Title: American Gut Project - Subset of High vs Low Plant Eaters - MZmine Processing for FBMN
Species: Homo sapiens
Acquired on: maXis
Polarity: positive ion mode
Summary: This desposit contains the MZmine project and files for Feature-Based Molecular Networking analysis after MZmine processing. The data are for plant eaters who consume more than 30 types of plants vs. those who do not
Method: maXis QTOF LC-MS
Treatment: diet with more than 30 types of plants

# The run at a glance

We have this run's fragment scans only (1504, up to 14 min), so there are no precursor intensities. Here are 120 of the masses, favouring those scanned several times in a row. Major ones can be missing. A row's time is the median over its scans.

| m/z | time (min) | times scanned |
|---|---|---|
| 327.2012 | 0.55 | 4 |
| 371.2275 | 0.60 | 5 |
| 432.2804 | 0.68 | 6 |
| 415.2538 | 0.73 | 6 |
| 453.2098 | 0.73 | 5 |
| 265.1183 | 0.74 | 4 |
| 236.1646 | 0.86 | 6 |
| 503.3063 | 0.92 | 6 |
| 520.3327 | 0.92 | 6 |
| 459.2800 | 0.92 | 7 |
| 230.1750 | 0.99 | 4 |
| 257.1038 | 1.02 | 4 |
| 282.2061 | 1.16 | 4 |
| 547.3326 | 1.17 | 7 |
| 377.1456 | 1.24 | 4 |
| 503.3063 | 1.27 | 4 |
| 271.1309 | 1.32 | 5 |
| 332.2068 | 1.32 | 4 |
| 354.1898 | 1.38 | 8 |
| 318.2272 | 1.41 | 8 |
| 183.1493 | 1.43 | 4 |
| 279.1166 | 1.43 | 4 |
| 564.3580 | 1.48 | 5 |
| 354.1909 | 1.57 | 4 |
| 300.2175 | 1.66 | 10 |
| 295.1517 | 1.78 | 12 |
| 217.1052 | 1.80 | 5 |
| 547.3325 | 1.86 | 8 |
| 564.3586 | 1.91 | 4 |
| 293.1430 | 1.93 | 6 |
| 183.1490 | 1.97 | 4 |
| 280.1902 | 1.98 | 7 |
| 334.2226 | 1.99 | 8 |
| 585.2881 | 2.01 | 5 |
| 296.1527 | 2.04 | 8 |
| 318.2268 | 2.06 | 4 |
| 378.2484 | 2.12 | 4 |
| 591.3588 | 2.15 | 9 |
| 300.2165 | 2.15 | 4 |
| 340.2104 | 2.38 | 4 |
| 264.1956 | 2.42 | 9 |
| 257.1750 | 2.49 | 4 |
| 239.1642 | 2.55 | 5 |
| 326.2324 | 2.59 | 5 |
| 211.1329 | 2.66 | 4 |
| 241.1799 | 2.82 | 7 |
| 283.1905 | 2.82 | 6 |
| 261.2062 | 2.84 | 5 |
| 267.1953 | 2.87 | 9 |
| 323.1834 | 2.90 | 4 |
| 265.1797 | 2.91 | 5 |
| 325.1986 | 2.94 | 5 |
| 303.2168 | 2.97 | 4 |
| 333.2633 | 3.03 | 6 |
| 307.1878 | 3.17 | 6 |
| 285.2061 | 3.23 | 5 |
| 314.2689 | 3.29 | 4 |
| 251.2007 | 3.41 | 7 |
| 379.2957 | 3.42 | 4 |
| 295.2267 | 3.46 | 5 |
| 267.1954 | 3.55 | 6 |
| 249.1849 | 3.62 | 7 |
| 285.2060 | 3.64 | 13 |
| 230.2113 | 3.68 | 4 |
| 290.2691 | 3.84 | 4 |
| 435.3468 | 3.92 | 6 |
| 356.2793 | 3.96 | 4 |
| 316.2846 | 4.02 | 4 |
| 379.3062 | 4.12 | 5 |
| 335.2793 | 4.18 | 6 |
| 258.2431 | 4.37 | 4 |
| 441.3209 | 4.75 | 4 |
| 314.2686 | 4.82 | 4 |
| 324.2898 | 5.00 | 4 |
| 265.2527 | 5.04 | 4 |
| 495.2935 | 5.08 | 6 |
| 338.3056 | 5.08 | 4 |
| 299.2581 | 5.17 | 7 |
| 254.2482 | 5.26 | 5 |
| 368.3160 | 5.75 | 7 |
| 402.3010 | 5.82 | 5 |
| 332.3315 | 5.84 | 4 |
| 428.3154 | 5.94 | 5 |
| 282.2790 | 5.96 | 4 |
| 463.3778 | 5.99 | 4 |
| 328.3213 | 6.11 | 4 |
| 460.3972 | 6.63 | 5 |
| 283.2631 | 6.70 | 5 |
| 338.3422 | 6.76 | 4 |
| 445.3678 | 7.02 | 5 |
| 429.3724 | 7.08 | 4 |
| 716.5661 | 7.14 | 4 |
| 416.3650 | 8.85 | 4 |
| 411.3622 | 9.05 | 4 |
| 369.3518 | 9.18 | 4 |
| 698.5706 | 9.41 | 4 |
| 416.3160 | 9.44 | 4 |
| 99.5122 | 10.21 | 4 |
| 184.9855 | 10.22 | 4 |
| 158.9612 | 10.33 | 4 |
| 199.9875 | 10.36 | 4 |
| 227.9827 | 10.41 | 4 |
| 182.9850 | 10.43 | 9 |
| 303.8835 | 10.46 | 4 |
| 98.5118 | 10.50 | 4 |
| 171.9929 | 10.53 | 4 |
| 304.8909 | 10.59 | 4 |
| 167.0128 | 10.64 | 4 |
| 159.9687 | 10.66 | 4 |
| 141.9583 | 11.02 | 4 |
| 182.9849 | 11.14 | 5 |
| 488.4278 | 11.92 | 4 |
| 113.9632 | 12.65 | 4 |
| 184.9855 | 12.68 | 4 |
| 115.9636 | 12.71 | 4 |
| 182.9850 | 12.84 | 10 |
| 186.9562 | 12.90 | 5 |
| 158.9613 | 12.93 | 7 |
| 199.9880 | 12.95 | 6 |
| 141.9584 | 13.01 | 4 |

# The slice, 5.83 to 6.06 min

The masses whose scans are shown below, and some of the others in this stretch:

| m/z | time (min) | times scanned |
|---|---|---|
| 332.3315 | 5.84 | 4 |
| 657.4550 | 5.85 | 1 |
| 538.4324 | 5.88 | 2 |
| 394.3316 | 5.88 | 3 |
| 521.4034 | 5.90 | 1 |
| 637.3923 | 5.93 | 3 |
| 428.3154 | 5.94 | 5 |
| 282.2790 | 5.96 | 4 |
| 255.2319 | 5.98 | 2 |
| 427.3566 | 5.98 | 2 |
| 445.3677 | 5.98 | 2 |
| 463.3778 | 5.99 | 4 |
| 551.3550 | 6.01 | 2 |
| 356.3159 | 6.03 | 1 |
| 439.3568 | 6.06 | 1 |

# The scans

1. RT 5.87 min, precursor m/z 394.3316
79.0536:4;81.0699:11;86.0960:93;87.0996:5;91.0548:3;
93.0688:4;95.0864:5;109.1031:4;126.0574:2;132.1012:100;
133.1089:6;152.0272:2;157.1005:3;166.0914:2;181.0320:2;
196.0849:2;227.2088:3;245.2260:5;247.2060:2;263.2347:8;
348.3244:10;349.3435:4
Tentatively the lipid FA 18:2 amide of leucine (C24H43NO3, [M+H]+).
Peak formulas, by exact mass: 81.0699: C6H9+; 86.0960: C5H12N+; 132.1012: C6H14NO2+; 245.2260: C18H29+; 348.3244: C23H42NO+ (loss of CH2O2)

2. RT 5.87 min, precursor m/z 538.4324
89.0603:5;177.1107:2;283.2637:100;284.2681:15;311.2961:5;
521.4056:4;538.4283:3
Tentative composition C28H60NO8+. Another ion of the same compound would help confirm this.
Peak formulas, by exact mass: 283.2637: C18H35O2+; 521.4056: C28H57O8+ (loss of NH3); 538.4283: precursor

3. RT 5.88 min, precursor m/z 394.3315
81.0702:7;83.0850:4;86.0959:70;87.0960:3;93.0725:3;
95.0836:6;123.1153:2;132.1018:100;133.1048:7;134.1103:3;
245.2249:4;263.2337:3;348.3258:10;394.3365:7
Tentatively the lipid FA 18:2 amide of leucine (C24H43NO3, [M+H]+).
Peak formulas, by exact mass: 81.0702: C6H9+; 83.0850: C6H11+; 86.0959: C5H12N+; 132.1018: C6H14NO2+; 245.2249: C18H29+; 348.3258: C23H42NO+ (loss of CH2O2)

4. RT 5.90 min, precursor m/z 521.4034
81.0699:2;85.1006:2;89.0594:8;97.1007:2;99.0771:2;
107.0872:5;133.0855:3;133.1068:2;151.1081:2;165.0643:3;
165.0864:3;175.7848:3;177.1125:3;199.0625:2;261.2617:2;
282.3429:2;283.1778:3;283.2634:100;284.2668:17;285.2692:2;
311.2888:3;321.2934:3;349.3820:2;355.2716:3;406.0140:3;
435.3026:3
Tentatively CCCCCCCCCCCCCCCC(=O)OCCOCCOCCOCCOCCOCCO or a related isomer (C28H56O8, [M+H]+).
Peak formulas, by exact mass: 283.2634: C18H35O2+

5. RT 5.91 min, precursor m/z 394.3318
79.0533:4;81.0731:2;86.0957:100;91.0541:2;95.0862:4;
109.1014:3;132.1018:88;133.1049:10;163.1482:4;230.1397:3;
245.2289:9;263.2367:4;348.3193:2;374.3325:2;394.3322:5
Tentatively the lipid FA 18:2 amide of leucine (C24H43NO3, [M+H]+).
Peak formulas, by exact mass: 86.0957: C5H12N+; 95.0862: C7H11+; 132.1018: C6H14NO2+; 394.3322: precursor

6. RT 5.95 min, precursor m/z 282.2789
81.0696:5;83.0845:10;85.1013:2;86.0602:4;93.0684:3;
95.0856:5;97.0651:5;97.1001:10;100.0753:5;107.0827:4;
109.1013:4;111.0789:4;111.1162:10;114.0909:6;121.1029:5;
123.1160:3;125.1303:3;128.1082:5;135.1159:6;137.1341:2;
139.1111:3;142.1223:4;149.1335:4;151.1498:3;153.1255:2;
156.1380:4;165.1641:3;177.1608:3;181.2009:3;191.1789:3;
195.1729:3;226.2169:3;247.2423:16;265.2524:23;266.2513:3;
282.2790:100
Tentatively the lipid FA 18:1 amide (C18H35NO, [M+H]+).
Peak formulas, by exact mass: 81.0696: C6H9+; 83.0845: C6H11+; 85.1013: C6H13+; 86.0602: C4H8NO+; 95.0856: C7H11+; 97.0651: C6H9O+; 97.1001: C7H13+; 100.0753: C5H10NO+; 109.1013: C8H13+; 111.1162: C8H15+; 114.0909: C6H12NO+; 123.1160: C9H15+; 135.1159: C10H15+; 139.1111: C9H15O+; 142.1223: C8H16NO+; 156.1380: C9H18NO+; 165.1641: C12H21+; 195.1729: C13H23O+ (loss of C5H13N); 226.2169: C14H28NO+ (loss of C4H8); 247.2423: C18H31+ (loss of H2O + NH3); 265.2524: C18H33O+ (loss of NH3); 282.2790: precursor

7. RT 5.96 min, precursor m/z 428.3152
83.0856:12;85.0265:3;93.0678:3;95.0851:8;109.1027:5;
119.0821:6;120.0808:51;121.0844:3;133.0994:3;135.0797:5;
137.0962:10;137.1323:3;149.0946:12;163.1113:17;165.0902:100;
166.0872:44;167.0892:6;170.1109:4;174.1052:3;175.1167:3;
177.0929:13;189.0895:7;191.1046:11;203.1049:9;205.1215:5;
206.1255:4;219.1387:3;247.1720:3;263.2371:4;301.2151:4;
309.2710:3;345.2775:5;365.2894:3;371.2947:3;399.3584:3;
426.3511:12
Tentatively the lipid FA 18:2 amide of phenylalanine (C27H41NO3, [M+H]+).
Peak formulas, by exact mass: 83.0856: C6H11+; 95.0851: C7H11+; 120.0808: C8H10N+; 135.0797: C9H11O+; 137.0962: C9H13O+; 163.1113: C11H15O+; 165.0902: C10H13O2+; 205.1215: C13H17O2+; 345.2775: C23H37O2+ (loss of C4H5NO)

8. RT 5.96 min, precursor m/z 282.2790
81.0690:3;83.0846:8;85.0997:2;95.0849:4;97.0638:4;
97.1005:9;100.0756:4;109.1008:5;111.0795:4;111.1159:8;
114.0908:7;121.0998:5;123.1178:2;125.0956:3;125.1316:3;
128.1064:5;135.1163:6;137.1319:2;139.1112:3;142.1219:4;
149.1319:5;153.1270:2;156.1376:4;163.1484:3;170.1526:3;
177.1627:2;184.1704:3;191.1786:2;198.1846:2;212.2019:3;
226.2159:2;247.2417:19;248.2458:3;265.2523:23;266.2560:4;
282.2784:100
Tentatively the lipid FA 18:1 amide (C18H35NO, [M+H]+).
Peak formulas, by exact mass: 81.0690: C6H9+; 83.0846: C6H11+; 95.0849: C7H11+; 97.0638: C6H9O+; 97.1005: C7H13+; 100.0756: C5H10NO+; 109.1008: C8H13+; 111.0795: C7H11O+; 111.1159: C8H15+; 114.0908: C6H12NO+; 125.0956: C8H13O+; 125.1316: C9H17+; 128.1064: C7H14NO+; 135.1163: C10H15+; 137.1319: C10H17+; 139.1112: C9H15O+; 142.1219: C8H16NO+; 149.1319: C11H17+; 153.1270: C10H17O+; 156.1376: C9H18NO+; 170.1526: C10H20NO+; 198.1846: C12H24NO+ (loss of C6H12); 226.2159: C14H28NO+ (loss of C4H8); 247.2417: C18H31+ (loss of H2O + NH3); 265.2523: C18H33O+ (loss of NH3); 282.2784: precursor

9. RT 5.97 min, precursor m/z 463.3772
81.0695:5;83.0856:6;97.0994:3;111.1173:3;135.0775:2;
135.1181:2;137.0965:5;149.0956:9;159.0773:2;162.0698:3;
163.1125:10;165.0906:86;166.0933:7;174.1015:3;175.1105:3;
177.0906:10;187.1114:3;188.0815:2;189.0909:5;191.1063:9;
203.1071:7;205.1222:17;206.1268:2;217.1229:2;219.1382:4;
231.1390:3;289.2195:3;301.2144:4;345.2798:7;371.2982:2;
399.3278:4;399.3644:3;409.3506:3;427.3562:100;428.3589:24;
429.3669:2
Tentatively Cc1c(C)c2c(c(C)c1O)CCC(C)(CCCC(C)CCCC(C)(O)CCCC(C)(C)O)O2 or a related isomer (C29H50O4, [M+H]+).
Structure candidates for C29H50O4 [M+H]+, most likely first: Cc1c(C)c2c(c(C)c1O)CCC(C)(CCCC(C)CCCC(C)(O)CCCC(C)(C)O)O2 0.29; CC1=C(C)C(=O)C(CCC(C)(O)CCCC(C)CCCC(C)CCCC(C)(C)O)=C(C)C1=O 0.10; Cc1c(C)c2c(c(C)c1O)CCC(C)(CCCC(C)CC(O)CC(C)CCCC(C)(C)O)O2 0.09; Cc1c(C)c2c(c(C)c1O)CC(O)C(C)(CCCC(C)CCCC(C)CCCC(C)CO)O2 (in silico) 0.04; none of these 0.48
Peak formulas, by exact mass: 81.0695: C6H9+; 83.0856: C6H11+; 137.0965: C9H13O+; 149.0956: C10H13O+; 165.0906: C10H13O2+; 177.0906: C11H13O2+; 189.0909: C12H13O2+; 191.1063: C12H15O2+; 203.1071: C13H15O2+; 205.1222: C13H17O2+; 219.1382: C14H19O2+; 427.3562: C29H47O2+ (loss of 2 H2O)

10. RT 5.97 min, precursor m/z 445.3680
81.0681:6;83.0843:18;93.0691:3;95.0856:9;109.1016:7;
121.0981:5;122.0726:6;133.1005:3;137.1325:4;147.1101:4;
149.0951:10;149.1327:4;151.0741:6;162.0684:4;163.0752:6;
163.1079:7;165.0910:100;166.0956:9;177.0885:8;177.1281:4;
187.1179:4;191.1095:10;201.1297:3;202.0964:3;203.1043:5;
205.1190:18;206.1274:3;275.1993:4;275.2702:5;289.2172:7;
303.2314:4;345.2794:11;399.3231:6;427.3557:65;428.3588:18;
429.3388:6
C29H49O3+; most likely C29H48O3 as [M+H]+. No structure assigned.
Structure candidates for C29H48O3 [M+H]+, most likely first: Cc1c(C)c2c(c(C)c1O)CC(=O)C(C)(CCCC(C)CCCC(C)CCCC(C)C)O2 0.04; Cc1c(C)c2c(c(C)c1O)CCC(C)(CCCC(C)CCCC(C)CCCC(C)C=O)O2 (in silico) 0.03; Cc1c(C)c2c(c(C)c1O)CCC(C)(CCCC(C)CCCC(C)CCCC1(C)CO1)O2 (in silico) 0.03; none of these 0.90
Peak formulas, by exact mass: 95.0856: C7H11+; 109.1016: C8H13+; 137.1325: C10H17+; 149.0951: C10H13O+; 151.0741: C9H11O2+; 163.0752: C10H11O2+; 165.0910: C10H13O2+; 345.2794: C23H37O2+; 399.3231: C27H43O2+ (loss of C2H6O); 427.3557: C29H47O2+ (loss of H2O)

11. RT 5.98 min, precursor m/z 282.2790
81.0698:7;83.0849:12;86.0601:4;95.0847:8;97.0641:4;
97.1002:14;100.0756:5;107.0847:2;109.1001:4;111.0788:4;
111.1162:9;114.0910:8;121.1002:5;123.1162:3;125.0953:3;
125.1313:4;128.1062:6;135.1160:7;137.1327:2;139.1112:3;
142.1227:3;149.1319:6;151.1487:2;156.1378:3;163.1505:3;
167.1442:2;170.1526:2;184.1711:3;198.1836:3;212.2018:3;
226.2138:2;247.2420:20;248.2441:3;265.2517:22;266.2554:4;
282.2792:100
Tentatively the lipid FA 18:1 amide (C18H35NO, [M+H]+).
Peak formulas, by exact mass: 81.0698: C6H9+; 83.0849: C6H11+; 86.0601: C4H8NO+; 95.0847: C7H11+; 97.0641: C6H9O+; 97.1002: C7H13+; 100.0756: C5H10NO+; 107.0847: C8H11+; 109.1001: C8H13+; 111.1162: C8H15+; 114.0910: C6H12NO+; 121.1002: C9H13+; 123.1162: C9H15+; 125.0953: C8H13O+; 125.1313: C9H17+; 128.1062: C7H14NO+; 135.1160: C10H15+; 137.1327: C10H17+; 139.1112: C9H15O+; 142.1227: C8H16NO+; 149.1319: C11H17+; 151.1487: C11H19+; 156.1378: C9H18NO+; 170.1526: C10H20NO+; 247.2420: C18H31+ (loss of H2O + NH3); 265.2517: C18H33O+ (loss of NH3); 282.2792: precursor

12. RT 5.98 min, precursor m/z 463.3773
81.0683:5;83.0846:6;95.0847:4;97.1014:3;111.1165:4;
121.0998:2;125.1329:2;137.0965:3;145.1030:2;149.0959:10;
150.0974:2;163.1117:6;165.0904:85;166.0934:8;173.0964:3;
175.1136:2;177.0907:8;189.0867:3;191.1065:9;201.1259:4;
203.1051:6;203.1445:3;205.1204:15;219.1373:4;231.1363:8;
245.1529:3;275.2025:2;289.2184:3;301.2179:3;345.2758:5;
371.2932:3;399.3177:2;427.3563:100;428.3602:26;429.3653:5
Tentatively Cc1c(C)c2c(c(C)c1O)CCC(C)(CCCC(C)CCCC(C)(O)CCCC(C)(C)O)O2 or a related isomer (C29H50O4, [M+H]+).
Structure candidates for C29H50O4 [M+H]+, most likely first: Cc1c(C)c2c(c(C)c1O)CCC(C)(CCCC(C)CCCC(C)(O)CCCC(C)(C)O)O2 0.29; CC1=C(C)C(=O)C(CCC(C)(O)CCCC(C)CCCC(C)CCCC(C)(C)O)=C(C)C1=O 0.10; Cc1c(C)c2c(c(C)c1O)CCC(C)(CCCC(C)CC(O)CC(C)CCCC(C)(C)O)O2 0.09; Cc1c(C)c2c(c(C)c1O)CC(O)C(C)(CCCC(C)CCCC(C)CCCC(C)CO)O2 (in silico) 0.04; none of these 0.48
Peak formulas, by exact mass: 83.0846: C6H11+; 95.0847: C7H11+; 149.0959: C10H13O+; 163.1117: C11H15O+; 165.0904: C10H13O2+; 177.0907: C11H13O2+; 191.1065: C12H15O2+; 203.1051: C13H15O2+; 219.1373: C14H19O2+; 231.1363: C15H19O2+; 427.3563: C29H47O2+ (loss of 2 H2O)

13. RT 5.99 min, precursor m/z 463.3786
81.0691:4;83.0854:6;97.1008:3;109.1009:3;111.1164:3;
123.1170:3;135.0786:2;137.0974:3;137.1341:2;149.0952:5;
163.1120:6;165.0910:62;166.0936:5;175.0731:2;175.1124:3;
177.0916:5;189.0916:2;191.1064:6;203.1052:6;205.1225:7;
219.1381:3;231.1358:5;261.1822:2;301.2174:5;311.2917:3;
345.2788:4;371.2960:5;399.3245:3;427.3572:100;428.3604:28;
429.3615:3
Tentatively Cc1c(C)c2c(c(C)c1O)CCC(C)(CCCC(C)CCCC(C)(O)CCCC(C)(C)O)O2 or a related isomer (C29H50O4, [M+H]+). Class: Prenol lipids.
Structure candidates for C29H50O4 [M+H]+, most likely first: Cc1c(C)c2c(c(C)c1O)CCC(C)(CCCC(C)CCCC(C)(O)CCCC(C)(C)O)O2 0.29; CC1=C(C)C(=O)C(CCC(C)(O)CCCC(C)CCCC(C)CCCC(C)(C)O)=C(C)C1=O 0.10; Cc1c(C)c2c(c(C)c1O)CCC(C)(CCCC(C)CC(O)CC(C)CCCC(C)(C)O)O2 0.09; Cc1c(C)c2c(c(C)c1O)CC(O)C(C)(CCCC(C)CCCC(C)CCCC(C)CO)O2 (in silico) 0.04; none of these 0.48
Peak formulas, by exact mass: 81.0691: C6H9+; 83.0854: C6H11+; 149.0952: C10H13O+; 163.1120: C11H15O+; 165.0910: C10H13O2+; 191.1064: C12H15O2+; 203.1052: C13H15O2+; 205.1225: C13H17O2+; 427.3572: C29H47O2+ (loss of 2 H2O)

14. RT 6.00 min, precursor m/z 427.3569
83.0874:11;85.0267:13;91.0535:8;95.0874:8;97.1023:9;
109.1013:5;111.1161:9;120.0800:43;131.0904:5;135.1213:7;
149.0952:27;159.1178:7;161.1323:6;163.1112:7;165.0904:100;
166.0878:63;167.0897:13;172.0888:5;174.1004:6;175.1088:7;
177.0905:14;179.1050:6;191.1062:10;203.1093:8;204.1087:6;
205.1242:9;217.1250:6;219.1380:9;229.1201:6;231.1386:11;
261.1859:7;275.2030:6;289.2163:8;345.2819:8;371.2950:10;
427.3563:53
Comes out with scan 9, and together they fit one molecule, C29H50O4, as [M+H]+ there and [M+H-2H2O]+ here. Without that clue: Low-mass fragments fit 163.1112 C11H15O+, 161.1323 C12H17+, 120.0800 C8H10N+, 111.1161 C8H15+, 109.1013 C8H13+, 91.0535 C7H7+. Often a marker: 120.0800 (phenylalanine immonium); isomers are possible.

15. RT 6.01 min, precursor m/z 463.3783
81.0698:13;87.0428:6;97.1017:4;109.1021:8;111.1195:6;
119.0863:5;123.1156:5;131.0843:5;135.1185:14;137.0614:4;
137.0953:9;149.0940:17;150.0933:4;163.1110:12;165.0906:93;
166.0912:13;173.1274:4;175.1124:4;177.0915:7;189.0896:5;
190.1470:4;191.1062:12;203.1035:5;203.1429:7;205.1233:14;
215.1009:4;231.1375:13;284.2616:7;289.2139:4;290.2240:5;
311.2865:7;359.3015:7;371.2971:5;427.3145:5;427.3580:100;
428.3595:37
C29H51O4+; most likely C29H50O4 as [M+H]+. No structure assigned. Class: Prenol lipids. A better scan would help confirm this.
Structure candidates for C29H50O4 [M+H]+, most likely first: Cc1c(C)c2c(c(C)c1O)CCC(C)(CCCC(C)CCCC(C)(O)CCCC(C)(C)O)O2 0.09; Cc1c(C)c2c(c(C)c1O)CC(OO)C(C)(CCCC(C)CCCC(C)CCCC(C)C)O2 0.03; none of these 0.88
Peak formulas, by exact mass: 81.0698: C6H9+; 97.1017: C7H13+; 123.1156: C9H15+; 131.0843: C10H11+; 137.0953: C9H13O+; 163.1110: C11H15O+; 165.0906: C10H13O2+; 177.0915: C11H13O2+; 189.0896: C12H13O2+; 191.1062: C12H15O2+; 203.1429: C14H19O+; 231.1375: C15H19O2+; 427.3580: C29H47O2+ (loss of 2 H2O)

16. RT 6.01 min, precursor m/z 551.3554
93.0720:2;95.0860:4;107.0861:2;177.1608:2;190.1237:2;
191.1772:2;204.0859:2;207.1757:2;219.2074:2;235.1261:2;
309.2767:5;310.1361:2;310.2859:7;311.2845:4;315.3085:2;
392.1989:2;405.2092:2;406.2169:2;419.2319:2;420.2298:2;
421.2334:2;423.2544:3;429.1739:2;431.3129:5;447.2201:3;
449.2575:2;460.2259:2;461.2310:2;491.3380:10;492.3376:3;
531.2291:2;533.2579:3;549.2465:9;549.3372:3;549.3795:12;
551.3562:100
Tentative composition C29H52NaO8+.

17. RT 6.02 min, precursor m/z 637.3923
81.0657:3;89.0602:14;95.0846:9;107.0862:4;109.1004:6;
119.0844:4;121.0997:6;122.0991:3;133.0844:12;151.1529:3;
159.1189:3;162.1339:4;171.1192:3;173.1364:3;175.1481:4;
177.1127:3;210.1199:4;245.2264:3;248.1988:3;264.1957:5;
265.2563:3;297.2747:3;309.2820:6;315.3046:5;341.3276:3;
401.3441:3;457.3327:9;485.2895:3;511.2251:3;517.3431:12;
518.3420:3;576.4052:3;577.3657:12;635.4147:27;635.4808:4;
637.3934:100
Low-mass fragments fit 119.0844 C9H11+, 109.1004 C8H13+, 95.0846 C7H11+, 89.0602 C4H9O2+. Often a marker: 89.0602 (polyethylene glycol unit); isomers are possible.

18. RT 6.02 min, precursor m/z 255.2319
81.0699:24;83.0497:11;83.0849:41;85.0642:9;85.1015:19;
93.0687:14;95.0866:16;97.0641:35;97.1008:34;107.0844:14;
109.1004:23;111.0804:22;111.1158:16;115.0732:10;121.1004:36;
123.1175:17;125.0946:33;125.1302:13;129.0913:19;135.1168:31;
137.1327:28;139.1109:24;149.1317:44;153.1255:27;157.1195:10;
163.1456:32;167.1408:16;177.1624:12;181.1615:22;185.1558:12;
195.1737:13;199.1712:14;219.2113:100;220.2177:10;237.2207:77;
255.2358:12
The ion is C16H31O2+.
Peak formulas, by exact mass: 81.0699: C6H9+; 83.0497: C5H7O+; 83.0849: C6H11+; 85.0642: C5H9O+; 85.1015: C6H13+; 93.0687: C7H9+; 97.0641: C6H9O+; 97.1008: C7H13+; 107.0844: C8H11+; 109.1004: C8H13+; 111.0804: C7H11O+; 111.1158: C8H15+; 121.1004: C9H13+; 129.0913: C7H13O2+; 135.1168: C10H15+; 137.1327: C10H17+; 139.1109: C9H15O+; 177.1624: C13H21+; 195.1737: C13H23O+ (loss of C3H8O); 237.2207: C16H29O+ (loss of H2O)

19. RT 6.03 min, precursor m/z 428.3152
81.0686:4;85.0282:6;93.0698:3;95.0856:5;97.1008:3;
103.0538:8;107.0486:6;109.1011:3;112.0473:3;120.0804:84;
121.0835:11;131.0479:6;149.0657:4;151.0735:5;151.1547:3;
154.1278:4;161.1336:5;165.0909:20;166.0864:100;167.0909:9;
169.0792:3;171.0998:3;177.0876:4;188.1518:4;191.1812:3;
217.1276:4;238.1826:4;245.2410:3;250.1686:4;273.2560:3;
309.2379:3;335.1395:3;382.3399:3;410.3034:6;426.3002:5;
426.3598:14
C27H42NO3+; most likely C27H41NO3 as [M+H]+. No structure assigned.
Peak formulas, by exact mass: 85.0282: C4H5O2+; 95.0856: C7H11+; 103.0538: C8H7+; 107.0486: C7H7O+; 120.0804: C8H10N+; 131.0479: C9H7O+; 165.0909: C10H13O2+; 166.0864: C9H12NO2+; 410.3034: C27H40NO2+ (loss of H2O)

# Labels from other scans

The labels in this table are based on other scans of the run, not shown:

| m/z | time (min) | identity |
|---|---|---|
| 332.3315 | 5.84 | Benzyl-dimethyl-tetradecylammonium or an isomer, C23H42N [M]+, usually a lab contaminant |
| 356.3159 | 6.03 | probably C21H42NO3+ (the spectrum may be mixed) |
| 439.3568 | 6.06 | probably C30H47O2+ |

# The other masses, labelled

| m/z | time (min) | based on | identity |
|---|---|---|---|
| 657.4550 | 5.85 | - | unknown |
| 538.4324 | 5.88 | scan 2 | tentatively C28H60NO8+ |
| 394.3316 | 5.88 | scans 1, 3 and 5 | tentatively FA 18:2 amide of leucine, C24H43NO3 [M+H]+ |
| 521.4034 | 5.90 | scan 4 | tentatively CCCCCCCCCCCCCCCC(=O)OCCOCCOCCOCCOCCOCCO or an isomer, C28H56O8 [M+H]+, usually a lab contaminant |
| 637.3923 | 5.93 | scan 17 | unknown |
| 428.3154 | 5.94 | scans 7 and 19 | tentatively FA 18:2 amide of phenylalanine, C27H41NO3 [M+H]+ |
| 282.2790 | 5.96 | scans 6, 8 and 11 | tentatively FA 18:1 amide, C18H35NO [M+H]+, usually a lab contaminant |
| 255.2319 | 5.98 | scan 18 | C16H31O2+ |
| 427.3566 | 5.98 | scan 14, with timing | probably [M+H-2H2O]+ of the molecule that gives 463.3778 (C29H50O4) |
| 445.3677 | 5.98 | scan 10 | probably C29H48O3 [M+H]+ |
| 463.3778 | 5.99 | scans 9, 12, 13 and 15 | tentatively Cc1c(C)c2c(c(C)c1O)CCC(C)(CCCC(C)CCCC(C)(O)CCCC(C)(C)O)O2 or an isomer, C29H50O4 [M+H]+ |
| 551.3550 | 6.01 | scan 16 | tentatively C29H52NaO8+ |

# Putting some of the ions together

- At 5.99 min, 2 masses probably come from one molecule, tentatively Cc1c(C)c2c(c(C)c1O)CCC(C)(CCCC(C)CCCC(C)(O)CCCC(C)(C)O)O2 or an isomer (C29H50O4): 463.3778 [M+H]+ and 427.3566 [M+H-2H2O]+.